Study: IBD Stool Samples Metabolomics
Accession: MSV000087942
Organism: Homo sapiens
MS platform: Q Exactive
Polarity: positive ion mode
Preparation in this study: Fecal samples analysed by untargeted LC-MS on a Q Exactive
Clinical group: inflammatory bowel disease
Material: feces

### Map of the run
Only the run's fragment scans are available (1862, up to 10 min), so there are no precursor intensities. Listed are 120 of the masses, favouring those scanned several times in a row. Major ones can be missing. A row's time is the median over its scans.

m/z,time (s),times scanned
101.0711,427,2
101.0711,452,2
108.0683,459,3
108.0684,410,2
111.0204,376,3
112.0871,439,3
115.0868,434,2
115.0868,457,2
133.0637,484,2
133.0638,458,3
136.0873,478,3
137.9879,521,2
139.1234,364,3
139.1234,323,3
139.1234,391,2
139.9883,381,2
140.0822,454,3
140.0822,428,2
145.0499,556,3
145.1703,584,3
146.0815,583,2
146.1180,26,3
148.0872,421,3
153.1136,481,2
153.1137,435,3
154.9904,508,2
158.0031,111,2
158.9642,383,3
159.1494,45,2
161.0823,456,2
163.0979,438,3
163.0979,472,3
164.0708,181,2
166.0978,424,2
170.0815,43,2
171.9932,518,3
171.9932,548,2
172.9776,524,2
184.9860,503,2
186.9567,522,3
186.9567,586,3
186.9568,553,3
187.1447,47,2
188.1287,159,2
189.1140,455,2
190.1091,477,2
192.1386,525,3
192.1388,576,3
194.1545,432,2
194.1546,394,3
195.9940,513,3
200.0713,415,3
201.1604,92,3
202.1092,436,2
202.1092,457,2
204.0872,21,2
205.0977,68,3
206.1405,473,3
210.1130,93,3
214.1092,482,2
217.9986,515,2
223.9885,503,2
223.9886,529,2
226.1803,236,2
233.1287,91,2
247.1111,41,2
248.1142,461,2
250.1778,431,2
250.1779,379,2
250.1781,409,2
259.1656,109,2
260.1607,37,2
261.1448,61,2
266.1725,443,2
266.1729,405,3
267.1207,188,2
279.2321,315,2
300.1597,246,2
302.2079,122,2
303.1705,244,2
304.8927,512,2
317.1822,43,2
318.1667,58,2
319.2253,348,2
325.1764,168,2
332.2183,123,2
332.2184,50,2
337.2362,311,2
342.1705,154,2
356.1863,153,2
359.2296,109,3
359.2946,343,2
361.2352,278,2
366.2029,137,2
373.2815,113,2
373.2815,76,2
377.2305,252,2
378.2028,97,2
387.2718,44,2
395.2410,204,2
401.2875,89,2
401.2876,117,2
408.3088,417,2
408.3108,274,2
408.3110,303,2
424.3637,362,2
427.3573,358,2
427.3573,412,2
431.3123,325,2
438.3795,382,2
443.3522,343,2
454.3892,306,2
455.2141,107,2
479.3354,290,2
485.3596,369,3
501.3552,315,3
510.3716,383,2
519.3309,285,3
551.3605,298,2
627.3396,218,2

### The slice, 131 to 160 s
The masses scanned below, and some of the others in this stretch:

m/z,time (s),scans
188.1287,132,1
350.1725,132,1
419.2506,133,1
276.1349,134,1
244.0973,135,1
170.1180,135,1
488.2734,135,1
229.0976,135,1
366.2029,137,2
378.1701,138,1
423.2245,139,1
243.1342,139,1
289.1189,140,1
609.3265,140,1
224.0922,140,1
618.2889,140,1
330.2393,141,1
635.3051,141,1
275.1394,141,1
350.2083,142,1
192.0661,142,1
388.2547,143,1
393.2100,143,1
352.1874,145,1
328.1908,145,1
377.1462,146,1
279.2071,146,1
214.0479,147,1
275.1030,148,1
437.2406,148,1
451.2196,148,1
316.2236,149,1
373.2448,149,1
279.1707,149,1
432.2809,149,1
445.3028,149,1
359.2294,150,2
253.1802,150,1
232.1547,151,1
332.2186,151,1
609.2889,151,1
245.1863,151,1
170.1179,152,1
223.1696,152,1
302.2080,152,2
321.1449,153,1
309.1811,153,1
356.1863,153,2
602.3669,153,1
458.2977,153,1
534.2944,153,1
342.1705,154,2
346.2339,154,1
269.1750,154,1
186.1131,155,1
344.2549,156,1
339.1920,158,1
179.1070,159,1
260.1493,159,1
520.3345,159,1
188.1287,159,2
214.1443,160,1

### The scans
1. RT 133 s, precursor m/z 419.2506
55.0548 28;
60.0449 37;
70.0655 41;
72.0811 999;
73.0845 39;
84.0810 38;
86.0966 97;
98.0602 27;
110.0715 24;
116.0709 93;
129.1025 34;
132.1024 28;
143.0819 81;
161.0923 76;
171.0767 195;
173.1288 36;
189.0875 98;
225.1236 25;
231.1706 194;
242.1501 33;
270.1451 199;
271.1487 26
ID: Likely formula C18H34N4O7 ([M+H]+, ion C18H35N4O7+). (p = 0.98). Class: Carboxylic acids and derivatives.
Peak formulas, by exact mass:
  m/z 70.0655 C4H8N+
  m/z 72.0811 C4H10N+
  m/z 86.0966 C5H12N+
  m/z 116.0709 C5H10NO2+
  m/z 143.0819 C6H11N2O2+
  m/z 161.0923 C6H13N2O3+
  m/z 171.0767 C7H11N2O3+
  m/z 189.0875 C7H13N2O4+
  m/z 231.1706 C11H23N2O3+
  m/z 270.1451 C12H20N3O4+
Ranked candidates for C18H34N4O7 [M+H]+:
  CC(C)CC(NC(=O)C(NC(=O)C(NC(=O)C(N)CO)C(C)O)C(C)C)C(=O)O: 22%
  CCC(C)C(NC(=O)C(NC(=O)C(NC(=O)C(N)CO)C(C)O)C(C)C)C(=O)O (in silico): 3%
  something else: 75%

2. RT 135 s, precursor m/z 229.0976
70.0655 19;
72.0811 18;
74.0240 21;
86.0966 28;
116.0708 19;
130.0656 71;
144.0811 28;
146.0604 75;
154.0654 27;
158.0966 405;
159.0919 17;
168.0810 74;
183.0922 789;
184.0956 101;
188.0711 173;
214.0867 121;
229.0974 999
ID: Composition C13H13N2O2+; not identified further. (p = 1.00).
Peak formulas, by exact mass:
  m/z 130.0656 C9H8N+
  m/z 146.0604 C9H8NO+
  m/z 158.0966 C11H12N+
  m/z 168.0810 C12H10N+
  m/z 183.0922 C12H11N2+
  m/z 188.0711 C11H10NO2+
  m/z 229.0974 C13H13N2O2+ (precursor)

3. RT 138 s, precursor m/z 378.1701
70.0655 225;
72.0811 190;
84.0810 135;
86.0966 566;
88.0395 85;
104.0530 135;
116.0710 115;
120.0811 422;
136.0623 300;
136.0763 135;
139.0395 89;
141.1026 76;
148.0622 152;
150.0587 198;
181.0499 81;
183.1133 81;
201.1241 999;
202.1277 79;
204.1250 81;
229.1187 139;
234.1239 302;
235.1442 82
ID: Small ions: 148.0622 C6H6N5+, 141.1026 C7H13N2O+, 139.0395 C7H7O3+, 136.0763 C8H10NO+, 136.0623 C5H6N5+, 120.0811 C8H10N+, 116.0710 C5H10NO2+, 88.0395 C3H6NO2+, 86.0966 C5H12N+, 84.0810 C5H10N+, 72.0811 C4H10N+, 70.0655 C4H8N+. Tentative formulas, best first: C15H28N3O6S+, score 0.13. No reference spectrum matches.

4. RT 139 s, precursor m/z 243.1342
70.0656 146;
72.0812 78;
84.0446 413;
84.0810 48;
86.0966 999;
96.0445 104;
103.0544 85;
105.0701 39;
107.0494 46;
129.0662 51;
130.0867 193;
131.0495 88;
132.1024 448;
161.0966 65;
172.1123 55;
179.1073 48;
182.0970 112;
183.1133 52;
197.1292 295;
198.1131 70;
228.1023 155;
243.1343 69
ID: Composition C11H19N2O4+; not identified further. (p = 1.00). Class: Carboxylic acids and derivatives.
Peak formulas, by exact mass:
  m/z 70.0656 C4H8N+
  m/z 72.0812 C4H10N+
  m/z 84.0446 C4H6NO+
  m/z 84.0810 C5H10N+
  m/z 86.0966 C5H12N+
  m/z 96.0445 C5H6NO+
  m/z 103.0544 C8H7+
  m/z 107.0494 C7H7O+
  m/z 129.0662 C5H9N2O2+
  m/z 130.0867 C6H12NO2+
  m/z 131.0495 C9H7O+
  m/z 132.1024 C6H14NO2+
  m/z 183.1133 C9H15N2O2+
  m/z 197.1292 C10H17N2O2+
  m/z 198.1131 C10H16NO3+
  m/z 243.1343 C11H19N2O4+ (precursor)

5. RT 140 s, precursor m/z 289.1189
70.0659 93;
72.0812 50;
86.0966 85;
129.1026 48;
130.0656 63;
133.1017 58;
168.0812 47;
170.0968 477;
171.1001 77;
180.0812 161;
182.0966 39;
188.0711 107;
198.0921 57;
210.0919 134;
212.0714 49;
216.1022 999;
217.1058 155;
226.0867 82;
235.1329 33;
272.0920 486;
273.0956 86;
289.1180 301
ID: Likely formula C15H16N2O4 ([M+H]+, ion C15H17N2O4+). (p = 0.95). Class: Harmala alkaloids.
Peak formulas, by exact mass:
  m/z 70.0659 C4H8N+
  m/z 72.0812 C4H10N+
  m/z 86.0966 C5H12N+
  m/z 130.0656 C9H8N+
  m/z 133.1017 C10H13+
  m/z 168.0812 C12H10N+
  m/z 170.0968 C12H12N+
  m/z 180.0812 C13H10N+
  m/z 188.0711 C11H10NO2+
  m/z 198.0921 C13H12NO+
  m/z 210.0919 C14H12NO+
  m/z 212.0714 C13H10NO2+
  m/z 216.1022 C13H14NO2+
  m/z 226.0867 C14H12NO2+
  m/z 272.0920 C15H14NO4+
  m/z 289.1180 C15H17N2O4+ (precursor)
Ranked candidates for C15H16N2O4 [M+H]+:
  O=C(O)CCC1NC(C(=O)O)Cc2c1[nH]c1ccccc21: 50%
  O=C(O)CCC1(C(=O)O)NCCc2c1[nH]c1ccccc21: 5%
  something else: 45%

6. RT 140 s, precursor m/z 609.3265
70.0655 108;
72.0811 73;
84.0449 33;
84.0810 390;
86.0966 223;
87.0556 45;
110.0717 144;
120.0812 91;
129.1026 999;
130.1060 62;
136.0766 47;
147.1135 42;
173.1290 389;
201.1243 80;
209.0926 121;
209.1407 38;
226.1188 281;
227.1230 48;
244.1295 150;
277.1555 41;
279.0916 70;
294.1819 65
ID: Composition C28H45N6O9+; not identified further. (p = 0.99).
Peak formulas, by exact mass:
  m/z 70.0655 C4H8N+
  m/z 72.0811 C4H10N+
  m/z 84.0810 C5H10N+
  m/z 86.0966 C5H12N+
  m/z 87.0556 C3H7N2O+
  m/z 110.0717 C5H8N3+
  m/z 120.0812 C8H10N+
  m/z 129.1026 C6H13N2O+
  m/z 136.0766 C8H10NO+
  m/z 147.1135 C6H15N2O2+
  m/z 173.1290 C8H17N2O2+
  m/z 201.1243 C9H17N2O3+
  m/z 209.0926 C10H13N2O3+
  m/z 226.1188 C10H16N3O3+
  m/z 244.1295 C10H18N3O4+
  m/z 277.1555 C15H21N2O3+
  m/z 279.0916 C20H11N2+
  m/z 294.1819 C15H24N3O3+

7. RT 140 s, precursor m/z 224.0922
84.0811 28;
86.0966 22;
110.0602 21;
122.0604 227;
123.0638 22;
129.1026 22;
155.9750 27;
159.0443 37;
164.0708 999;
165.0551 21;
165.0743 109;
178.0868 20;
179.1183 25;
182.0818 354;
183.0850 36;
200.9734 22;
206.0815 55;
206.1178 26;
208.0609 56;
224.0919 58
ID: Likely formula C11H13NO4 ([M+H]+, ion C11H14NO4+). (p = 0.97). Class: Phenylpropanoic acids.
Peak formulas, by exact mass:
  m/z 122.0604 C7H8NO+
  m/z 164.0708 C9H10NO2+
  m/z 182.0818 C9H12NO3+
  m/z 206.0815 C11H12NO3+
  m/z 208.0609 C10H10NO4+
  m/z 224.0919 C11H14NO4+ (precursor)
Ranked candidates for C11H13NO4 [M+H]+:
  3-(3-acetamido-4-hydroxyphenyl)propanoic acid, CC(=O)Nc1cc(CCC(=O)O)ccc1O: 26%
  something else: 74%

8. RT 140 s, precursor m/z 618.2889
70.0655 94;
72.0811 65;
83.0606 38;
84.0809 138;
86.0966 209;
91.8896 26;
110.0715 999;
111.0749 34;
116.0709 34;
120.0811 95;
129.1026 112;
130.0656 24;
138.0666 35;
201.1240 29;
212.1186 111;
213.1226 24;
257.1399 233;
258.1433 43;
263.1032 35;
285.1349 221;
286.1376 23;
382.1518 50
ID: Likely formula C28H39N7O9 ([M+H]+, ion C28H40N7O9+). (p = 0.98).
Peak formulas, by exact mass:
  m/z 70.0655 C4H8N+
  m/z 72.0811 C4H10N+
  m/z 84.0809 C5H10N+
  m/z 86.0966 C5H12N+
  m/z 110.0715 C5H8N3+
  m/z 120.0811 C8H10N+
  m/z 129.1026 C6H13N2O+
  m/z 212.1186 C13H14N3+
  m/z 257.1399 C14H17N4O+

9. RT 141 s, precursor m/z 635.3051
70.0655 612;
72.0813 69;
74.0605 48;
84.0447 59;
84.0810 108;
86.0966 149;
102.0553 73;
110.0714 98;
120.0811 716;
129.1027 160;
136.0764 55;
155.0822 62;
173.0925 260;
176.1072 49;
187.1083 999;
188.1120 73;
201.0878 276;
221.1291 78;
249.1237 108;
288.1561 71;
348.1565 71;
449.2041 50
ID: Likely formula C29H42N6O10 ([M+H]+, ion C29H43N6O10+). (p = 0.99). Class: Polypeptides.
Peak formulas, by exact mass:
  m/z 70.0655 C4H8N+
  m/z 72.0813 C4H10N+
  m/z 74.0605 C3H8NO+
  m/z 84.0447 C4H6NO+
  m/z 84.0810 C5H10N+
  m/z 86.0966 C5H12N+
  m/z 102.0553 C4H8NO2+
  m/z 110.0714 C5H8N3+
  m/z 120.0811 C8H10N+
  m/z 129.1027 C6H13N2O+
  m/z 136.0764 C8H10NO+
  m/z 155.0822 C7H11N2O2+
  m/z 173.0925 C7H13N2O3+
  m/z 176.1072 C11H14NO+
  m/z 187.1083 C8H15N2O3+
  m/z 221.1291 C12H17N2O2+
  m/z 249.1237 C13H17N2O3+
  m/z 288.1561 C12H22N3O5+
  m/z 348.1565 C17H22N3O5+
  m/z 449.2041 C21H29N4O7+
Ranked candidates for C29H42N6O10 [M+H]+:
  CC(N)C(=O)NC(CCC(=O)O)C(=O)NC(Cc1ccccc1)C(=O)NC(C(=O)N1CCCC1C(=O)NC(C)C(=O)O)C(C)O (in silico): 14%
  something else: 86%

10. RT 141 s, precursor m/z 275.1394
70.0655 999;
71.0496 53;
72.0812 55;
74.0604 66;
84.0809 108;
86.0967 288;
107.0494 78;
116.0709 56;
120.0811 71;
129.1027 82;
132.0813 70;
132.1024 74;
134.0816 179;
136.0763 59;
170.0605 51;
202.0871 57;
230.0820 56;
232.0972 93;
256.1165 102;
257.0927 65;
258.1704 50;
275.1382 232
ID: Likely formula C15H18N2O3 ([M+H]+, ion C15H19N2O3+). (p = 0.80).
Peak formulas, by exact mass:
  m/z 70.0655 C4H8N+
  m/z 71.0496 C4H7O+
  m/z 72.0812 C4H10N+
  m/z 74.0604 C3H8NO+
  m/z 84.0809 C5H10N+
  m/z 86.0967 C5H12N+
  m/z 107.0494 C7H7O+
  m/z 116.0709 C5H10NO2+
  m/z 120.0811 C8H10N+
  m/z 129.1027 C6H13N2O+
  m/z 132.0813 C9H10N+
  m/z 132.1024 C6H14NO2+
  m/z 134.0816 C5H12NO3+
  m/z 136.0763 C8H10NO+
  m/z 170.0605 C11H8NO+
  m/z 202.0871 C12H12NO2+
  m/z 230.0820 C13H12NO3+
  m/z 232.0972 C13H14NO3+
  m/z 275.1382 C15H19N2O3+ (precursor)

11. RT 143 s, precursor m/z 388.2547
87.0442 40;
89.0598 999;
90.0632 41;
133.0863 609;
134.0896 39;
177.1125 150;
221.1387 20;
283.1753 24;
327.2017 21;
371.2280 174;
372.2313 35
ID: [M+NH4]+ of C16H34O9, probably Octaethylene glycol, OCCOCCOCCOCCOCCOCCOCCOCCO. (p = 0.90).
Peak formulas, by exact mass:
  m/z 87.0442 C4H7O2+
  m/z 89.0598 C4H9O2+
  m/z 133.0863 C6H13O3+
  m/z 177.1125 C8H17O4+
  m/z 371.2280 C16H35O9+
Ranked candidates for C16H34O9 [M+NH4]+:
  Octaethylene glycol, OCCOCCOCCOCCOCCOCCOCCOCCO: 90%
  something else: 10%

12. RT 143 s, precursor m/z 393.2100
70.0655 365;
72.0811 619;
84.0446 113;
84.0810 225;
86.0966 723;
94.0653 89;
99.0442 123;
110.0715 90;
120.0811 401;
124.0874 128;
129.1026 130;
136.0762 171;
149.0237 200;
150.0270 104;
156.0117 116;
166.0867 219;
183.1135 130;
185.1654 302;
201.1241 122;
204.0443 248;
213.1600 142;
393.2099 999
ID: Elutes with scan 11, and together they fit one molecule, C16H34O9, as [M+NH4]+ there and [M+Na]+ here. From this scan alone: Small ions: 136.0762 C8H10NO+, 129.1026 C6H13N2O+, 124.0874 C6H10N3+, 120.0811 C8H10N+, 110.0715 C5H8N3+, 99.0442 C5H7O2+, 94.0653 C6H8N+, 86.0966 C5H12N+, 84.0810 C5H10N+, 84.0446 C4H6NO+, 72.0811 C4H10N+, 70.0655 C4H8N+. Tentative formulas, best first: C14H29N6O7+, score 0.31. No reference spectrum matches.

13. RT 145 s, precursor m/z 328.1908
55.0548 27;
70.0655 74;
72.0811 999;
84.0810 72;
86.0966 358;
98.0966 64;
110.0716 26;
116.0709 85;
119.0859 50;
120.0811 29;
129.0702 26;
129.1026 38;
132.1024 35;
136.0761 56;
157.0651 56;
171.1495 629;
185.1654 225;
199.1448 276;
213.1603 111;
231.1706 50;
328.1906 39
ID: Tentative composition C20H26NO3+. (p = 0.66).
Peak formulas, by exact mass:
  m/z 70.0655 C4H8N+
  m/z 72.0811 C4H10N+
  m/z 84.0810 C5H10N+
  m/z 86.0966 C5H12N+
  m/z 98.0966 C6H12N+
  m/z 116.0709 C5H10NO2+
  m/z 119.0859 C9H11+
  m/z 136.0761 C8H10NO+
  m/z 157.0651 C11H9O+
  m/z 328.1906 C20H26NO3+ (precursor)

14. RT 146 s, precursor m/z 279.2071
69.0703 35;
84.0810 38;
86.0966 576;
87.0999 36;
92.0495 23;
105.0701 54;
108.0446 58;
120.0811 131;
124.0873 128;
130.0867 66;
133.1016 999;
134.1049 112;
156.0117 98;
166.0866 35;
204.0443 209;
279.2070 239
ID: Tentative composition C16H27N2O2+. (p = 0.76).
Peak formulas, by exact mass:
  m/z 86.0966 C5H12N+
  m/z 105.0701 C8H9+
  m/z 108.0446 C6H6NO+
  m/z 120.0811 C8H10N+
  m/z 130.0867 C6H12NO2+
  m/z 133.1016 C10H13+
  m/z 279.2070 C16H27N2O2+ (precursor)

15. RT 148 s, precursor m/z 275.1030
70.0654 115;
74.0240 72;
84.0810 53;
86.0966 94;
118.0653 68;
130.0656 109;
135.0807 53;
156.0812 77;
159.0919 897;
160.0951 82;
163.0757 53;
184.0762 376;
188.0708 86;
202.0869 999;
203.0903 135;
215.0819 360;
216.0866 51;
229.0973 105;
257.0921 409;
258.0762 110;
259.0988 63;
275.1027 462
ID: Ion C14H15N2O4+; neutral C14H14N2O4, RDBE 9; structure open.
Peak formulas, by exact mass:
  m/z 70.0654 C4H8N+
  m/z 74.0240 C2H4NO2+
  m/z 84.0810 C5H10N+
  m/z 118.0653 C8H8N+
  m/z 130.0656 C9H8N+
  m/z 135.0807 C9H11O+
  m/z 156.0812 C11H10N+
  m/z 159.0919 C10H11N2+
  m/z 163.0757 C10H11O2+
  m/z 184.0762 C12H10NO+
  m/z 188.0708 C11H10NO2+
  m/z 202.0869 C12H12NO2+
  m/z 215.0819 C12H11N2O2+
  m/z 229.0973 C13H13N2O2+
  m/z 257.0921 C14H13N2O3+
  m/z 258.0762 C14H12NO4+
  m/z 275.1027 C14H15N2O4+ (precursor)

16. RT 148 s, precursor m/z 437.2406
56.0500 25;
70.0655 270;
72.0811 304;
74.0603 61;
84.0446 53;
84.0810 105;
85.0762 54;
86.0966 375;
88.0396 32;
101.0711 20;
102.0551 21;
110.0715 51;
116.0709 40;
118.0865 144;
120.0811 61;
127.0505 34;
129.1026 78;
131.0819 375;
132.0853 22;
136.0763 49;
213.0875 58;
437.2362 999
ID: Small ions: 136.0763 C8H10NO+, 131.0819 C5H11N2O2+, 129.1026 C6H13N2O+, 127.0505 C5H7N2O2+, 120.0811 C8H10N+, 118.0865 C5H12NO2+, 116.0709 C5H10NO2+, 110.0715 C5H8N3+, 102.0551 C4H8NO2+, 101.0711 C4H9N2O+, 88.0396 C3H6NO2+, 86.0966 C5H12N+, 85.0762 C4H9N2+, 84.0810 C5H10N+, 84.0446 C4H6NO+, 74.0603 C3H8NO+, 72.0811 C4H10N+, 70.0655 C4H8N+, 56.0500 C3H6N+. Tentative formulas, best first: C21H33N4O6+, score 0.10. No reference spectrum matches.

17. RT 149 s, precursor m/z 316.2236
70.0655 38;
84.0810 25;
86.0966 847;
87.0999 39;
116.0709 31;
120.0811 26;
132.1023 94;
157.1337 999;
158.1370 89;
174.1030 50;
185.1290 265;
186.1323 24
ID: Likely formula C15H29N3O4 ([M+H]+, ion C15H30N3O4+). (p = 1.00).
Peak formulas, by exact mass:
  m/z 86.0966 C5H12N+
  m/z 132.1023 C6H14NO2+
  m/z 157.1337 C8H17N2O+
  m/z 185.1290 C9H17N2O2+
Ranked candidates for C15H29N3O4 [M+H]+:
  Ala-Ile-Ile, CCC(C)C(NC(=O)C(NC(=O)C(C)N)C(C)CC)C(=O)O: 8%
  Ala-Ile-Leu, CCC(C)C(NC(=O)C(C)N)C(=O)NC(CC(C)C)C(=O)O: 6%
  Ala-Leu-Ile, CCC(C)C(NC(=O)C(CC(C)C)NC(=O)C(C)N)C(=O)O: 5%
  Ala-Leu-Leu, CC(C)CC(NC(=O)C(CC(C)C)NC(=O)C(C)N)C(=O)O: 3%
  something else: 78%

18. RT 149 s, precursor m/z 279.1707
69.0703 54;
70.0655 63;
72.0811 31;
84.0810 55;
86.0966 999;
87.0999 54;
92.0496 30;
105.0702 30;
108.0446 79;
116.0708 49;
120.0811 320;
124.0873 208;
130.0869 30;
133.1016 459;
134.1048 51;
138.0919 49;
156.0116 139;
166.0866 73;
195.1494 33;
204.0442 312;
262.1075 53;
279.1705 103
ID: Likely formula C15H22N2O3 ([M+H]+, ion C15H23N2O3+). (p = 0.93). Class: Carboxylic acids and derivatives.
Peak formulas, by exact mass:
  m/z 69.0703 C5H9+
  m/z 70.0655 C4H8N+
  m/z 84.0810 C5H10N+
  m/z 86.0966 C5H12N+
  m/z 108.0446 C6H6NO+
  m/z 116.0708 C5H10NO2+
  m/z 120.0811 C8H10N+
  m/z 133.1016 C10H13+
  m/z 138.0919 C8H12NO+
  m/z 166.0866 C9H12NO2+
  m/z 279.1705 C15H23N2O3+ (precursor)
Ranked candidates for C15H22N2O3 [M+H]+:
  H-Ile-Phe, CCC(C)C(N)C(=O)NC(Cc1ccccc1)C(=O)O: 16%
  H-Leu-Phe-OH, CC(C)CC(N)C(=O)NC(Cc1ccccc1)C(=O)O: 12%
  something else: 72%

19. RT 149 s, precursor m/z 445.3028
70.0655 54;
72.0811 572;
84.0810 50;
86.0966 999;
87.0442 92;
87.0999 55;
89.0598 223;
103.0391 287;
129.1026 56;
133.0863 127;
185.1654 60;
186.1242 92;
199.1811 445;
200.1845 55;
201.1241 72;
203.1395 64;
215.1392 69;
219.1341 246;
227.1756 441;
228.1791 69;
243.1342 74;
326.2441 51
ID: Likely formula C21H40N4O6 ([M+H]+, ion C21H41N4O6+). (p = 0.98).
Peak formulas, by exact mass:
  m/z 70.0655 C4H8N+
  m/z 72.0811 C4H10N+
  m/z 84.0810 C5H10N+
  m/z 86.0966 C5H12N+
  m/z 87.0442 C4H7O2+
  m/z 103.0391 C4H7O3+
  m/z 129.1026 C6H13N2O+
  m/z 185.1654 C10H21N2O+
  m/z 186.1242 C8H16N3O2+
  m/z 199.1811 C11H23N2O+
  m/z 201.1241 C9H17N2O3+
  m/z 203.1395 C9H19N2O3+
  m/z 215.1392 C10H19N2O3+
  m/z 219.1341 C9H19N2O4+
  m/z 227.1756 C12H23N2O2+
  m/z 243.1342 C11H19N2O4+
  m/z 326.2441 C17H32N3O3+

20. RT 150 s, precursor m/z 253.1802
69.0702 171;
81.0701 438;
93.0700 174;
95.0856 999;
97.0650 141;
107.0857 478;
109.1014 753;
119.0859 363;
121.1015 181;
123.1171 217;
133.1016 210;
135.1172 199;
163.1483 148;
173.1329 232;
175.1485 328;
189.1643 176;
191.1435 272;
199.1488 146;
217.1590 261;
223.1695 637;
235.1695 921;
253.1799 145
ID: Likely formula C15H24O3 ([M+H]+, ion C15H25O3+). (p = 0.88).
Peak formulas, by exact mass:
  m/z 69.0702 C5H9+
  m/z 81.0701 C6H9+
  m/z 93.0700 C7H9+
  m/z 95.0856 C7H11+
  m/z 97.0650 C6H9O+
  m/z 107.0857 C8H11+
  m/z 109.1014 C8H13+
  m/z 119.0859 C9H11+
  m/z 121.1015 C9H13+
  m/z 123.1171 C9H15+
  m/z 133.1016 C10H13+
  m/z 135.1172 C10H15+
  m/z 163.1483 C12H19+
  m/z 173.1329 C13H17+
  m/z 175.1485 C13H19+
  m/z 189.1643 C14H21+
  m/z 191.1435 C13H19O+
  m/z 199.1488 C15H19+
  m/z 217.1590 C15H21O+
  m/z 223.1695 C14H23O2+
  m/z 235.1695 C15H23O2+
  m/z 253.1799 C15H25O3+ (precursor)

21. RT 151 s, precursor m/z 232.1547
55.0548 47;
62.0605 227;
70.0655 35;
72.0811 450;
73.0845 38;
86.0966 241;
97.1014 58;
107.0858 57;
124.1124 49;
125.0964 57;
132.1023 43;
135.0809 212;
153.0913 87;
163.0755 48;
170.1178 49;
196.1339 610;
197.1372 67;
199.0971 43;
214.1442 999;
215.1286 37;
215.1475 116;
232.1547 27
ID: Composition C11H22NO4+; not identified further. (p = 0.99).
Peak formulas, by exact mass:
  m/z 55.0548 C4H7+
  m/z 62.0605 C2H8NO+
  m/z 72.0811 C4H10N+
  m/z 86.0966 C5H12N+
  m/z 97.1014 C7H13+
  m/z 107.0858 C8H11+
  m/z 124.1124 C8H14N+
  m/z 125.0964 C8H13O+
  m/z 132.1023 C6H14NO2+
  m/z 135.0809 C9H11O+
  m/z 153.0913 C9H13O2+
  m/z 170.1178 C9H16NO2+
  m/z 196.1339 C11H18NO2+
  m/z 214.1442 C11H20NO3+
  m/z 232.1547 C11H22NO4+ (precursor)

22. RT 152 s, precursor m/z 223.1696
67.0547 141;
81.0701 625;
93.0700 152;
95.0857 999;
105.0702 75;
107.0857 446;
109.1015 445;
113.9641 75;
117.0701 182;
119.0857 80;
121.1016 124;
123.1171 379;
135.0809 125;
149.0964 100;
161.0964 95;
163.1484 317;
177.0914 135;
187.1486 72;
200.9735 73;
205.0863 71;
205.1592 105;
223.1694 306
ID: Composition C14H23O2+; not identified further. (p = 1.00).
Peak formulas, by exact mass:
  m/z 67.0547 C5H7+
  m/z 81.0701 C6H9+
  m/z 93.0700 C7H9+
  m/z 95.0857 C7H11+
  m/z 105.0702 C8H9+
  m/z 107.0857 C8H11+
  m/z 109.1015 C8H13+
  m/z 117.0701 C9H9+
  m/z 119.0857 C9H11+
  m/z 121.1016 C9H13+
  m/z 123.1171 C9H15+
  m/z 135.0809 C9H11O+
  m/z 149.0964 C10H13O+
  m/z 161.0964 C11H13O+
  m/z 163.1484 C12H19+
  m/z 187.1486 C14H19+
  m/z 205.1592 C14H21O+
  m/z 223.1694 C14H23O2+ (precursor)

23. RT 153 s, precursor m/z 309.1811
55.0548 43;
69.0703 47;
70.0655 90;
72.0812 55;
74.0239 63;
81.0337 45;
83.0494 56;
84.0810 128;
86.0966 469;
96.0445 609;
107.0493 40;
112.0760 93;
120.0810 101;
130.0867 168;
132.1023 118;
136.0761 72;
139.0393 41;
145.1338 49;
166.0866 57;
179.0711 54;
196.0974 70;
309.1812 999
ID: Tentative composition C16H25N2O4+. (p = 0.71). Class: Carboxylic acids and derivatives.
Peak formulas, by exact mass:
  m/z 55.0548 C4H7+
  m/z 69.0703 C5H9+
  m/z 70.0655 C4H8N+
  m/z 72.0812 C4H10N+
  m/z 74.0239 C2H4NO2+
  m/z 81.0337 C5H5O+
  m/z 83.0494 C5H7O+
  m/z 84.0810 C5H10N+
  m/z 86.0966 C5H12N+
  m/z 96.0445 C5H6NO+
  m/z 107.0493 C7H7O+
  m/z 112.0760 C6H10NO+
  m/z 120.0810 C8H10N+
  m/z 130.0867 C6H12NO2+
  m/z 132.1023 C6H14NO2+
  m/z 136.0761 C8H10NO+
  m/z 139.0393 C7H7O3+
  m/z 145.1338 C7H17N2O+
  m/z 166.0866 C9H12NO2+
  m/z 179.0711 C10H11O3+
  m/z 196.0974 C10H14NO3+
  m/z 309.1812 C16H25N2O4+ (precursor)

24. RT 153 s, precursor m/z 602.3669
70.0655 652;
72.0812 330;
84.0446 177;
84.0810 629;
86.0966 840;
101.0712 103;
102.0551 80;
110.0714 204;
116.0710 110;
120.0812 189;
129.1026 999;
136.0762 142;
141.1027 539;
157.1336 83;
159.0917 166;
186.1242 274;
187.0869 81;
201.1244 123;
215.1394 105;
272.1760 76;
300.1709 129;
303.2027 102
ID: Likely formula C30H47N7O6 ([M+H]+, ion C30H48N7O6+). (p = 0.97). Class: Polypeptides.
Peak formulas, by exact mass:
  m/z 70.0655 C4H8N+
  m/z 72.0812 C4H10N+
  m/z 84.0446 C4H6NO+
  m/z 84.0810 C5H10N+
  m/z 86.0966 C5H12N+
  m/z 101.0712 C4H9N2O+
  m/z 102.0551 C4H8NO2+
  m/z 110.0714 C5H8N3+
  m/z 116.0710 C5H10NO2+
  m/z 120.0812 C8H10N+
  m/z 129.1026 C6H13N2O+
  m/z 136.0762 C8H10NO+
  m/z 141.1027 C7H13N2O+
  m/z 157.1336 C8H17N2O+
  m/z 159.0917 C10H11N2+
  m/z 186.1242 C8H16N3O2+
  m/z 187.0869 C11H11N2O+
  m/z 201.1244 C9H17N2O3+
  m/z 215.1394 C10H19N2O3+
  m/z 272.1760 C16H22N3O+
  m/z 300.1709 C17H22N3O2+
  m/z 303.2027 C13H27N4O4+

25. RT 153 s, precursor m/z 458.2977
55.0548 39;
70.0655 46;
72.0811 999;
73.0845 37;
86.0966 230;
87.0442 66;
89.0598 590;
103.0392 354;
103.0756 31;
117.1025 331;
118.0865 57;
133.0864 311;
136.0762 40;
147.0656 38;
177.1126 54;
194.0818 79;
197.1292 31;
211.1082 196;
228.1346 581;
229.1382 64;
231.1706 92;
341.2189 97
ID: Likely formula C21H39N5O6 ([M+H]+, ion C21H40N5O6+). (p = 0.98).
Peak formulas, by exact mass:
  m/z 70.0655 C4H8N+
  m/z 72.0811 C4H10N+
  m/z 86.0966 C5H12N+
  m/z 87.0442 C4H7O2+
  m/z 103.0392 C4H7O3+
  m/z 117.1025 C5H13N2O+
  m/z 118.0865 C5H12NO2+
  m/z 136.0762 C8H10NO+
  m/z 194.0818 C10H12NO3+
  m/z 211.1082 C10H15N2O3+
  m/z 228.1346 C10H18N3O3+
  m/z 231.1706 C11H23N2O3+
  m/z 341.2189 C16H29N4O4+

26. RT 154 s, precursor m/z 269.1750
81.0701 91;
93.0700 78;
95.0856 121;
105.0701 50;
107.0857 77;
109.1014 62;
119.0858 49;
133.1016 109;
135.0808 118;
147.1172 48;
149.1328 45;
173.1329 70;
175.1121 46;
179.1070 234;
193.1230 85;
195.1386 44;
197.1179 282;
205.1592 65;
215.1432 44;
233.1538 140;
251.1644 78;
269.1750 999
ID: Likely formula C15H24O4 ([M+H]+, ion C15H25O4+). (p = 0.85).
Peak formulas, by exact mass:
  m/z 81.0701 C6H9+
  m/z 93.0700 C7H9+
  m/z 95.0856 C7H11+
  m/z 105.0701 C8H9+
  m/z 107.0857 C8H11+
  m/z 109.1014 C8H13+
  m/z 119.0858 C9H11+
  m/z 133.1016 C10H13+
  m/z 135.0808 C9H11O+
  m/z 147.1172 C11H15+
  m/z 149.1328 C11H17+
  m/z 173.1329 C13H17+
  m/z 175.1121 C12H15O+
  m/z 179.1070 C11H15O2+
  m/z 193.1230 C12H17O2+
  m/z 195.1386 C12H19O2+
  m/z 197.1179 C11H17O3+
  m/z 205.1592 C14H21O+
  m/z 215.1432 C15H19O+
  m/z 233.1538 C15H21O2+
  m/z 251.1644 C15H23O3+
  m/z 269.1750 C15H25O4+ (precursor)

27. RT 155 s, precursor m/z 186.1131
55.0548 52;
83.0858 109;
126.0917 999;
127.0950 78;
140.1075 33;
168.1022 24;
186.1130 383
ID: Composition C9H16NO3+; not identified further. (p = 0.99).
Peak formulas, by exact mass:
  m/z 55.0548 C4H7+
  m/z 83.0858 C6H11+
  m/z 126.0917 C7H12NO+
  m/z 186.1130 C9H16NO3+ (precursor)

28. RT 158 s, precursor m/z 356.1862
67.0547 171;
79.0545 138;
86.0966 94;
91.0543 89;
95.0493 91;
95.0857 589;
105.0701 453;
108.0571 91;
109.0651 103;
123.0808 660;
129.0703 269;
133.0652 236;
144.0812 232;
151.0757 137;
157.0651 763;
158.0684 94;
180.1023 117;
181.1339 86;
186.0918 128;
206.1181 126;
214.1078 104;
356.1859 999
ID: Tentative composition C21H26NO4+. (p = 0.76).
Peak formulas, by exact mass:
  m/z 67.0547 C5H7+
  m/z 79.0545 C6H7+
  m/z 86.0966 C5H12N+
  m/z 91.0543 C7H7+
  m/z 95.0493 C6H7O+
  m/z 95.0857 C7H11+
  m/z 105.0701 C8H9+
  m/z 108.0571 C7H8O+•
  m/z 109.0651 C7H9O+
  m/z 123.0808 C8H11O+
  m/z 129.0703 C10H9+
  m/z 133.0652 C9H9O+
  m/z 144.0812 C10H10N+
  m/z 151.0757 C9H11O2+
  m/z 157.0651 C11H9O+
  m/z 180.1023 C10H14NO2+
  m/z 186.0918 C12H12NO+
  m/z 206.1181 C12H16NO2+
  m/z 214.1078 C10H16NO4+
  m/z 356.1859 C21H26NO4+ (precursor)

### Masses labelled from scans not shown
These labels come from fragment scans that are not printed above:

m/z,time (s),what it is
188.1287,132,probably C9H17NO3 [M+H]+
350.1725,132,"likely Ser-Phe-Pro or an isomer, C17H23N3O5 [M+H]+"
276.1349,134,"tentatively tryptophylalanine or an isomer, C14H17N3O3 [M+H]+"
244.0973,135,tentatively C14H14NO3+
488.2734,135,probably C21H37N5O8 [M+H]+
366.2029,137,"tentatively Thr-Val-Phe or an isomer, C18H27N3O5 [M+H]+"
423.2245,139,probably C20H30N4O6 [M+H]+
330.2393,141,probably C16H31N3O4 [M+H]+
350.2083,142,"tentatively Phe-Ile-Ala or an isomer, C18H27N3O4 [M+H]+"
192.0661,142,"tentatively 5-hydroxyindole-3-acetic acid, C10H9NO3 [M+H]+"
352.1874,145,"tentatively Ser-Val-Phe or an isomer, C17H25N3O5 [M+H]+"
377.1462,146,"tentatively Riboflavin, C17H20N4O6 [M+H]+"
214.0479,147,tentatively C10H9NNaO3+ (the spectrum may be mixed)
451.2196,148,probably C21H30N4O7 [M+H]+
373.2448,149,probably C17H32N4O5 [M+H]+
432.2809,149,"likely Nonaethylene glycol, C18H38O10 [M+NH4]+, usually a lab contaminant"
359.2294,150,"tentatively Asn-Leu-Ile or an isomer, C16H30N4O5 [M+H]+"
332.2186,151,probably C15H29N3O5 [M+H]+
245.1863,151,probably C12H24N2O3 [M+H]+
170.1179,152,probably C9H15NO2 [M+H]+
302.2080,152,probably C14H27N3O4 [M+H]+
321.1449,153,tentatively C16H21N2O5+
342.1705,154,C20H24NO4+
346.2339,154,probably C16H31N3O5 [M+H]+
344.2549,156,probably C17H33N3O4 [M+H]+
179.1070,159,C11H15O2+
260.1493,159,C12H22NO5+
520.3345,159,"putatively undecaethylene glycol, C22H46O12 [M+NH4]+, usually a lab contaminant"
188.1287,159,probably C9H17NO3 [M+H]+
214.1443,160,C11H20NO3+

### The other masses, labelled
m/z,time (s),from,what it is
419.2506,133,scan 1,probably C18H34N4O7 [M+H]+
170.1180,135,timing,probably [M+H-H2O]+ of the molecule that gives 188.1287 (C9H17NO3)
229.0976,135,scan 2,C13H13N2O2+
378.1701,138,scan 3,not assigned
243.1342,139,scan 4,C11H19N2O4+
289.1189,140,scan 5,probably C15H16N2O4 [M+H]+
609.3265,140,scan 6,C28H45N6O9+
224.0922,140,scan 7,probably C11H13NO4 [M+H]+
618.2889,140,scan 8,probably C28H39N7O9 [M+H]+
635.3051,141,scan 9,probably C29H42N6O10 [M+H]+
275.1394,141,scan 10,probably C15H18N2O3 [M+H]+
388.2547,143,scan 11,"likely Octaethylene glycol, C16H34O9 [M+NH4]+, usually a lab contaminant"
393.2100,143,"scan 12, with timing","probably [M+Na]+ of the molecule that gives 388.2547 (likely Octaethylene glycol), usually a lab contaminant"
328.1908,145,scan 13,tentatively C20H26NO3+
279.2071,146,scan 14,tentatively C16H27N2O2+
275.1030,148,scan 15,C14H15N2O4+
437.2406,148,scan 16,not assigned
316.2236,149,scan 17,probably C15H29N3O4 [M+H]+
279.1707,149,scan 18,probably C15H22N2O3 [M+H]+
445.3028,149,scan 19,probably C21H40N4O6 [M+H]+
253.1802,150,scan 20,probably C15H24O3 [M+H]+
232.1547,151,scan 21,C11H22NO4+
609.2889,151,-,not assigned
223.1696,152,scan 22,C14H23O2+
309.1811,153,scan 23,tentatively C16H25N2O4+
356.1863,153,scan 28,tentatively C21H26NO4+
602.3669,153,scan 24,probably C30H47N7O6 [M+H]+
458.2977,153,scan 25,probably C21H39N5O6 [M+H]+
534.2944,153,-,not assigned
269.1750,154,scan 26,probably C15H24O4 [M+H]+
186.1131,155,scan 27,C9H16NO3+
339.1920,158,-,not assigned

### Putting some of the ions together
- At 132 s, 2 masses probably come from one molecule, C9H17NO3: 188.1287 [M+H]+ and 170.1180 [M+H-H2O]+.
- At 143 s, 2 masses probably come from one molecule, likely Octaethylene glycol (C16H34O9), usually a lab contaminant: 388.2547 [M+NH4]+ and 393.2100 [M+Na]+.